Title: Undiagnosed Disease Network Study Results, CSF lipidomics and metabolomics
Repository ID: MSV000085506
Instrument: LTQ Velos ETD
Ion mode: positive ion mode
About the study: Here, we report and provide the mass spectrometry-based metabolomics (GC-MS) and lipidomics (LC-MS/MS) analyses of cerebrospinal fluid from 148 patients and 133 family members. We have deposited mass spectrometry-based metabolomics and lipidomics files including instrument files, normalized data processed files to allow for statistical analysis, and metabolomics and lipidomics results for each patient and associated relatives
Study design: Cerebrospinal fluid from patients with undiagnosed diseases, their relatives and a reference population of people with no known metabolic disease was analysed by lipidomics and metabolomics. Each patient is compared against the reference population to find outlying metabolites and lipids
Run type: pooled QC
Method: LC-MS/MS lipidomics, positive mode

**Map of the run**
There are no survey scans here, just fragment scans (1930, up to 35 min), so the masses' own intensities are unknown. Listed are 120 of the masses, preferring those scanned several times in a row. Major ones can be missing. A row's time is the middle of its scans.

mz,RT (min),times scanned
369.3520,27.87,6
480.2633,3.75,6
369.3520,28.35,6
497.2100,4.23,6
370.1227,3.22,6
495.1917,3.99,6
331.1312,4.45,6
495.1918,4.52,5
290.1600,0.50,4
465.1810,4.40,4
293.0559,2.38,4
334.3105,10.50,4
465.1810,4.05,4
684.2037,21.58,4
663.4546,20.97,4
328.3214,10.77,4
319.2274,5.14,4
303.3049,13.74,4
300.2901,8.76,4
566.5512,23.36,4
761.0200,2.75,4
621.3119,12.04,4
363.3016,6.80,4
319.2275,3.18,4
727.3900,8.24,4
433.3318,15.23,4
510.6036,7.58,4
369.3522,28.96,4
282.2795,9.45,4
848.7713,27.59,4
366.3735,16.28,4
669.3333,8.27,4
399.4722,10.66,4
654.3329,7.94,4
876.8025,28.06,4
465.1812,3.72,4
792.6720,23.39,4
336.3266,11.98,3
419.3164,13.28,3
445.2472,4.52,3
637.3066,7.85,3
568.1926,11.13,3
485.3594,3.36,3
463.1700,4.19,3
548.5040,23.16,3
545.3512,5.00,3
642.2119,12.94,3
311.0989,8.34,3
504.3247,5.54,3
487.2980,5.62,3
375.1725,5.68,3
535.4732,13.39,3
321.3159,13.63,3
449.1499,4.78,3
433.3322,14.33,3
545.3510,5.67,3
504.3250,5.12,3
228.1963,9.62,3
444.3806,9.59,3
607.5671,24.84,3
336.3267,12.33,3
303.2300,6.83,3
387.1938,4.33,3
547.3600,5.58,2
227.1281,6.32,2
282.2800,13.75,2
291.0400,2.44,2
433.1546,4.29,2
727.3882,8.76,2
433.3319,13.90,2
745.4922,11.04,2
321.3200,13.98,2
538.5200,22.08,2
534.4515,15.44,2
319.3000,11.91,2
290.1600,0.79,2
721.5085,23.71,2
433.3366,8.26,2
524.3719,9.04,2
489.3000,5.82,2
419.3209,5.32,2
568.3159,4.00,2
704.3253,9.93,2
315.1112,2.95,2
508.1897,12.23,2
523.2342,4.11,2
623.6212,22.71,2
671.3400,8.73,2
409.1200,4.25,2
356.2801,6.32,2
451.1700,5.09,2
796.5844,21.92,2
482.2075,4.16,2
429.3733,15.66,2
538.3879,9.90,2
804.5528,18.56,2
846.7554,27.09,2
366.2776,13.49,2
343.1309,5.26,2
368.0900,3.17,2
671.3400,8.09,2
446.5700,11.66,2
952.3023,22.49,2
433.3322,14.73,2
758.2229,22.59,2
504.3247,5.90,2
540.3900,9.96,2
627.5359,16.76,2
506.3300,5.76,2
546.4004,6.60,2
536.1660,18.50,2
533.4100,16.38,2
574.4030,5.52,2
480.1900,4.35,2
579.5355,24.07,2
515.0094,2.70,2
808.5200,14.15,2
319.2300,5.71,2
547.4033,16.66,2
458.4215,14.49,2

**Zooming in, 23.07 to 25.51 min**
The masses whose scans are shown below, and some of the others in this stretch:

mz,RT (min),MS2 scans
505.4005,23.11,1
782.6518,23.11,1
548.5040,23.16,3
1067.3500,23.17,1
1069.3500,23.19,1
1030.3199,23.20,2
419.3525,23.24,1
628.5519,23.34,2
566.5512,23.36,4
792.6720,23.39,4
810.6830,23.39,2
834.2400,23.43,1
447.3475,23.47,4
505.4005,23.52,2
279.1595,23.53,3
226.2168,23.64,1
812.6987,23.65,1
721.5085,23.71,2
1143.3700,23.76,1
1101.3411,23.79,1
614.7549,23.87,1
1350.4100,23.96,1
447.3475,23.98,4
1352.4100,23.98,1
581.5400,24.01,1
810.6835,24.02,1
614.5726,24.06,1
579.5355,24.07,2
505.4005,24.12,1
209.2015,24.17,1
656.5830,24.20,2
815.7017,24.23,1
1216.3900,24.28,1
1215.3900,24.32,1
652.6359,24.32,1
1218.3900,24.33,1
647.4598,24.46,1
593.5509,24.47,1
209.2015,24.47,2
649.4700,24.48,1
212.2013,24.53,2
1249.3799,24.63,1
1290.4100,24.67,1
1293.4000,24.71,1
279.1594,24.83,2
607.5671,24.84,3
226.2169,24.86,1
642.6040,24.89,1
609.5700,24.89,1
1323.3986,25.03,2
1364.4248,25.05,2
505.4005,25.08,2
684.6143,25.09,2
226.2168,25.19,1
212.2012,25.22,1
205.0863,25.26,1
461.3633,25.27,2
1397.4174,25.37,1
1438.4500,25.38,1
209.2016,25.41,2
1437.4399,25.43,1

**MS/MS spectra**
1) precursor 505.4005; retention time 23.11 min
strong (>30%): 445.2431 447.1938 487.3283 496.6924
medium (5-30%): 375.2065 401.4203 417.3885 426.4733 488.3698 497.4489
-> Ion formula probably C30H53N2O4+. This scan alone may not settle the call.

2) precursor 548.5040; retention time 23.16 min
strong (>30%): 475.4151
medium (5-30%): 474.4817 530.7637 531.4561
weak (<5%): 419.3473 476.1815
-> Likely Irganox 1076, CCCCCCCCCCCCCCCCCCOC(=O)CCc1cc(C(C)(C)C)c(O)c(C(C)(C)C)c1 or a close isomer (C35H62O3, [M+NH4]+). Confidence 0.78. Likely class: Fatty Acyls. This scan alone may not settle the call.
Annotated peaks: 475.4151 = C31H55O3+ (loss of C4H11N)

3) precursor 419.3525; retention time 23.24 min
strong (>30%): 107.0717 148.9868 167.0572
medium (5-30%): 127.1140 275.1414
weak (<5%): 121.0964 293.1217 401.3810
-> Ion formula probably C27H47O3+. This scan alone may not settle the call. Some main peaks are unassigned, so the spectrum may be mixed.

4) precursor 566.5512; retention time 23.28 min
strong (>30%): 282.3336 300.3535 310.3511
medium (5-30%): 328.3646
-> The ion is C36H72NO3+. This scan alone may not settle the call. Some main peaks are unassigned, so the spectrum may be mixed.

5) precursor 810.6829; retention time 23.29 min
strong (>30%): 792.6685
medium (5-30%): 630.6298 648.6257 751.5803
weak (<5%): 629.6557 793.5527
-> Ion formula probably C48H92NO8+. This scan alone may not settle the call.

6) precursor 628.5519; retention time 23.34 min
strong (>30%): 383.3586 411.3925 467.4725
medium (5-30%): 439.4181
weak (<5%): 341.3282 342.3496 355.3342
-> Ion formula probably C37H74NO6+.

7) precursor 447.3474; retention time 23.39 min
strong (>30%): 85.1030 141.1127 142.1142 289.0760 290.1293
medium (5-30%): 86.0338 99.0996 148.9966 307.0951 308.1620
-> Ion formula probably C28H47O4+. Some main peaks are unassigned, so the spectrum may be mixed.

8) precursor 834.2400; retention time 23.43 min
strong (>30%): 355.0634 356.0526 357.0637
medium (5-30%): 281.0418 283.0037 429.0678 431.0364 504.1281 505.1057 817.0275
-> Reads as siloxane background ion. This scan alone may not settle the call. Confidence 0.93.

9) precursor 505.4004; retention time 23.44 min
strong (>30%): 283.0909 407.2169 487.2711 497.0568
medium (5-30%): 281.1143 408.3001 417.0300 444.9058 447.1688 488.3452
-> Ion formula probably C30H53N2O4+. This scan alone may not settle the call.

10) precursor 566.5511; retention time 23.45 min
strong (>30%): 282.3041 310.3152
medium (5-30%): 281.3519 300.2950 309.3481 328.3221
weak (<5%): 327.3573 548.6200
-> Ion formula probably C36H72NO3+. This scan alone may not settle the call. Some main peaks are unassigned, so the spectrum may be mixed.

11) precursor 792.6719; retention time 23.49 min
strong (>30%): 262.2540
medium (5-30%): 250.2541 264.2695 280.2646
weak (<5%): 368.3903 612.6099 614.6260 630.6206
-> Tentatively the lipid HexCer 42:2;O2 (C48H91NO8, [M+H-H2O]+). Confidence 0.61.
Annotated peaks: 614.6260 = C42H80NO+; 280.2646 = C18H34NO+; 264.2695 = C18H34N+; 262.2540 = C18H32N+; 250.2541 = C17H32N+

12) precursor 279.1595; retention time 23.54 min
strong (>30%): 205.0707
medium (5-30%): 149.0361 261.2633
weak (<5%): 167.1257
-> The ion is C16H23O4+. This scan alone may not settle the call. Some main peaks are unassigned, so the spectrum may be mixed.

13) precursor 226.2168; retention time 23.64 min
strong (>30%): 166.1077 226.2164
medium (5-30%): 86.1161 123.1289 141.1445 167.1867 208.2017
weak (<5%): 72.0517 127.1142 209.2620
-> Ion formula probably C14H28NO+. This scan alone may not settle the call.

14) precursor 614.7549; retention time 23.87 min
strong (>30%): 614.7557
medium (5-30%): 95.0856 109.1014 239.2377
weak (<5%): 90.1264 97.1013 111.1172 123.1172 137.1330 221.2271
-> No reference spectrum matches. No formula scored well. By mass alone: 137.1330 C10H17+, 123.1172 C9H15+, 111.1172 C8H15+, 109.1014 C8H13+, 97.1013 C7H13+, 95.0856 C7H11+.

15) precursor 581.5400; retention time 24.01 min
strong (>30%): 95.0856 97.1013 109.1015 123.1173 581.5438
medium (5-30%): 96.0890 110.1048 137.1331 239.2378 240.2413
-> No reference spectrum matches. No formula scored well. By mass alone: 137.1331 C10H17+, 123.1173 C9H15+, 109.1015 C8H13+, 97.1013 C7H13+, 95.0856 C7H11+.

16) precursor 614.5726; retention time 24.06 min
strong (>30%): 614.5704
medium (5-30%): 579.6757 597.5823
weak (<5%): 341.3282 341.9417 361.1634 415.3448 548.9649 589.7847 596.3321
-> Ion formula probably C37H76NO5+. This scan alone may not settle the call.

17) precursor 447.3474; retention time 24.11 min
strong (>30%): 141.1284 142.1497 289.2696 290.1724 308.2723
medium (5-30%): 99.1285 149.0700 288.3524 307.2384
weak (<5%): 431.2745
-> Ion formula probably C28H47O4+. Some main peaks are unassigned, so the spectrum may be mixed.

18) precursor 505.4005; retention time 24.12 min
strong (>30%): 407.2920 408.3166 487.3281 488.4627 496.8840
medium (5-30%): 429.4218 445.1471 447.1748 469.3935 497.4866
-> Ion formula probably C30H53N2O4+.

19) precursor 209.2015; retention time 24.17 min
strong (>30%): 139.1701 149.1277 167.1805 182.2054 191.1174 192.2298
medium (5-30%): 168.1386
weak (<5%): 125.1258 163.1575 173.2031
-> The ion is C13H25N2+. This scan alone may not settle the call.

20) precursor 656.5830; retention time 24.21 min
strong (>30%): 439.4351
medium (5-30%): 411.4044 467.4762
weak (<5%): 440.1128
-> The ion is C39H78NO6+. This scan alone may not settle the call.

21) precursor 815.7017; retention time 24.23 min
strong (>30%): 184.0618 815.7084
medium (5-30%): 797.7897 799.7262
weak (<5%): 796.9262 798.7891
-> Ion formula probably C47H96N2O6P+.

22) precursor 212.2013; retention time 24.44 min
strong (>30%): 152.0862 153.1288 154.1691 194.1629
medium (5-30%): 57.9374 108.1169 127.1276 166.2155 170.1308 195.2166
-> Ion formula probably C13H26NO+. This scan alone may not settle the call.

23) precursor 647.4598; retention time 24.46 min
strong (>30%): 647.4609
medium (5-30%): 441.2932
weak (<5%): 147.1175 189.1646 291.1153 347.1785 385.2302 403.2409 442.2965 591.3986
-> [M+H]+ of C42H63O3P; best candidate, uncertain: Irgafos 168, CC(C)(C)c1ccc(OP(Oc2ccc(C(C)(C)C)cc2C(C)(C)C)Oc2ccc(C(C)(C)C)cc2C(C)(C)C)c(C(C)(C)C)c1. Confidence 0.61. Likely class: Benzene and substituted derivatives.
Candidates for C42H63O3P [M+H]+, with the chance of each: Irgafos 168, CC(C)(C)c1ccc(OP(Oc2ccc(C(C)(C)C)cc2C(C)(C)C)Oc2ccc(C(C)(C)C)cc2C(C)(C)C)c(C(C)(C)C)c1 (0.61); tris(3,5-ditert-butylphenyl) phosphite, CC(C)(C)c1cc(OP(Oc2cc(C(C)(C)C)cc(C(C)(C)C)c2)Oc2cc(C(C)(C)C)cc(C(C)(C)C)c2)cc(C(C)(C)C)c1 (0.07); other (0.32)
Annotated peaks: 647.4609 = precursor; 591.3986 = C38H56O3P+ (loss of C4H8); 403.2409 = C24H36O3P+; 347.1785 = C20H28O3P+; 291.1153 = C16H20O3P+; 189.1646 = C14H21+; 147.1175 = C11H15+

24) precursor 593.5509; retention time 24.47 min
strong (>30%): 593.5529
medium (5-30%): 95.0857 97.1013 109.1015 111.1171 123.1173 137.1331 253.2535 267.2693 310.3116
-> Ion formula probably C38H73O4+.
Annotated peaks: 593.5529 = precursor; 267.2693 = C18H35O+; 253.2535 = C17H33O+; 137.1331 = C10H17+; 123.1173 = C9H15+; 111.1171 = C8H15+; 109.1015 = C8H13+; 97.1013 = C7H13+; 95.0857 = C7H11+

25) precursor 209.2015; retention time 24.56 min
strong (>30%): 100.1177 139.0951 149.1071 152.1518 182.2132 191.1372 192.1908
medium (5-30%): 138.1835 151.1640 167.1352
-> The ion is C13H25N2+. This scan alone may not settle the call.

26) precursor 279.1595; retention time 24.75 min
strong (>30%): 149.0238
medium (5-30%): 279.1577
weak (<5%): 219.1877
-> Likely formula C16H22O4 ([M+H]+, ion C16H23O4+). Confidence 0.90. Likely class: Benzene and substituted derivatives.
Annotated peaks: 279.1577 = precursor; 149.0238 = C8H5O3+

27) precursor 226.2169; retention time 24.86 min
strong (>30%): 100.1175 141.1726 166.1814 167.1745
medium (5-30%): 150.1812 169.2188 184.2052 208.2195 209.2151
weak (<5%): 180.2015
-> Ion formula probably C14H28NO+. This scan alone may not settle the call.

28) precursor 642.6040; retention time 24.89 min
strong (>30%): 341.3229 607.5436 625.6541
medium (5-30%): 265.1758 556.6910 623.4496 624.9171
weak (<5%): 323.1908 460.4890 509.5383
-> Ion formula probably C39H80NO5+.

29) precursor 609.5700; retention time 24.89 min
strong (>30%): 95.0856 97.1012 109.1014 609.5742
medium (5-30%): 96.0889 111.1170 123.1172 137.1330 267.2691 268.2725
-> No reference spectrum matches. No formula scored well. By mass alone: 137.1330 C10H17+, 123.1172 C9H15+, 111.1170 C8H15+, 109.1014 C8H13+, 97.1012 C7H13+, 95.0856 C7H11+.

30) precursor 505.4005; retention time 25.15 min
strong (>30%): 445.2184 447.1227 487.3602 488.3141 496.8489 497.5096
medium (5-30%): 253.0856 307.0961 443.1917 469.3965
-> Ion formula probably C30H53N2O4+. This scan alone may not settle the call.

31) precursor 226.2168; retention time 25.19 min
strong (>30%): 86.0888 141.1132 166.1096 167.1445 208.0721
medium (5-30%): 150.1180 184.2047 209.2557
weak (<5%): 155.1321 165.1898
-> Ion formula probably C14H28NO+. This scan alone may not settle the call.

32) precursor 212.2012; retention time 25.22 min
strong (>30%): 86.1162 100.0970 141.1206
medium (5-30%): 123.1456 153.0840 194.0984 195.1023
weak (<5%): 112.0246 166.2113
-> Ion formula probably C13H26NO+.

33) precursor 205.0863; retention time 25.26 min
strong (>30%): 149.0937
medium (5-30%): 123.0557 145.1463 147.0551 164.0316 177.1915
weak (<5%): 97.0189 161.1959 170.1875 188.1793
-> Ion formula probably C12H13O3+. This scan alone may not settle the call. Some main peaks are unassigned, so the spectrum may be mixed.

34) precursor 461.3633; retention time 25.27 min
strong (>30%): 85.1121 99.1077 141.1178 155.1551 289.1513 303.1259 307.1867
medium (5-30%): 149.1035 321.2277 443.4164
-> The ion is C29H49O4+. This scan alone may not settle the call. Some main peaks are unassigned, so the spectrum may be mixed.

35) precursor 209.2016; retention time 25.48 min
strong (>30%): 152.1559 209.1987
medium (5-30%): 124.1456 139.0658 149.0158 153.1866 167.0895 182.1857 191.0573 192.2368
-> The ion is C13H25N2+. This scan alone may not settle the call.

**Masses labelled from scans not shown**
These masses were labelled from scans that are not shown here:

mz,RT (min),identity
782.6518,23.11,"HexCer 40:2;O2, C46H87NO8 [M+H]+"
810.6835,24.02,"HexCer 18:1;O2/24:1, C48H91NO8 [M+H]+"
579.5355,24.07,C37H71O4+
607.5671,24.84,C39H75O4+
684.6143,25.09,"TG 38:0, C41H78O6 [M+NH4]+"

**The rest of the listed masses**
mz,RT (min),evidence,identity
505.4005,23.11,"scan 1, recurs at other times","tentatively C30H53N2O4+ (perhaps background, or a peak's tail)"
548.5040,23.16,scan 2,"likely Irganox 1076 or an isomer, C35H62O3 [M+NH4]+, usually a lab contaminant"
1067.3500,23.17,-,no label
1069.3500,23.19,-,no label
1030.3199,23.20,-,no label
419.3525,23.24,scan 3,tentatively C27H47O3+ (the spectrum may be mixed)
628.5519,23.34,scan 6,tentatively C37H74NO6+
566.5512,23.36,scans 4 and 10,probably C36H72NO3+ (the spectrum may be mixed)
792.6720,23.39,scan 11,"tentatively HexCer 42:2;O2, C48H91NO8 [M+H-H2O]+"
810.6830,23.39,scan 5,tentatively C48H92NO8+
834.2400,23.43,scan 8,probably a siloxane background ion
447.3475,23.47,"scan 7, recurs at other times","tentatively C28H47O4+ (the spectrum may be mixed) (perhaps background, or a peak's tail)"
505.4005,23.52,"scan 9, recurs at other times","tentatively C30H53N2O4+ (perhaps background, or a peak's tail)"
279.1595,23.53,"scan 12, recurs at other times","probably C16H23O4+ (the spectrum may be mixed) (perhaps background, or a peak's tail)"
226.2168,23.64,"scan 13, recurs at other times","tentatively C14H28NO+ (perhaps background, or a peak's tail)"
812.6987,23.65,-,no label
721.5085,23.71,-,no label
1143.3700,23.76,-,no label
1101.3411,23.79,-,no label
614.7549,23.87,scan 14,no label
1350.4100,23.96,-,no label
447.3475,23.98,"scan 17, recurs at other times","tentatively C28H47O4+ (the spectrum may be mixed) (perhaps background, or a peak's tail)"
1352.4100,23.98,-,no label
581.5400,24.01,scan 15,no label
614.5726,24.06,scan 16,tentatively C37H76NO5+
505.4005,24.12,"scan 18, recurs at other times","tentatively C30H53N2O4+ (perhaps background, or a peak's tail)"
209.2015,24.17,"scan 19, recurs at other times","probably C13H25N2+ (perhaps background, or a peak's tail)"
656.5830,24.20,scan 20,probably C39H78NO6+
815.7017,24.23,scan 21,tentatively C47H96N2O6P+
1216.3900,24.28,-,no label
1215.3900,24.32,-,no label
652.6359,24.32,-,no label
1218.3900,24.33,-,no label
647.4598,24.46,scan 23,"tentatively Irgafos 168, C42H63O3P [M+H]+, usually a lab contaminant"
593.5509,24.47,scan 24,tentatively C38H73O4+
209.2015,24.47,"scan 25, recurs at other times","probably C13H25N2+ (perhaps background, or a peak's tail)"
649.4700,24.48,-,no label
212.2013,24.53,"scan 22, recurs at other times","tentatively C13H26NO+ (perhaps background, or a peak's tail)"
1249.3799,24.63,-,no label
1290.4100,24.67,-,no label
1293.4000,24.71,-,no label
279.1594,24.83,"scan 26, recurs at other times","probably C16H22O4 [M+H]+ (perhaps background, or a peak's tail)"
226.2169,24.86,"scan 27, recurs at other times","tentatively C14H28NO+ (perhaps background, or a peak's tail)"
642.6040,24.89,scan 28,tentatively C39H80NO5+
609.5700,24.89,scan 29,no label
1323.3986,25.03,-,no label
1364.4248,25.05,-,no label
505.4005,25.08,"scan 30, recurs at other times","tentatively C30H53N2O4+ (perhaps background, or a peak's tail)"
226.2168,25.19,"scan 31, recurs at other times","tentatively C14H28NO+ (perhaps background, or a peak's tail)"
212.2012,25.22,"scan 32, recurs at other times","tentatively C13H26NO+ (perhaps background, or a peak's tail)"
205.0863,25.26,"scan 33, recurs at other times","tentatively C12H13O3+ (the spectrum may be mixed) (perhaps background, or a peak's tail)"
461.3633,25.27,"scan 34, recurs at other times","probably C29H49O4+ (the spectrum may be mixed) (perhaps background, or a peak's tail)"
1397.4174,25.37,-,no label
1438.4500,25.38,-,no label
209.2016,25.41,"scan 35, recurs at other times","probably C13H25N2+ (perhaps background, or a peak's tail)"
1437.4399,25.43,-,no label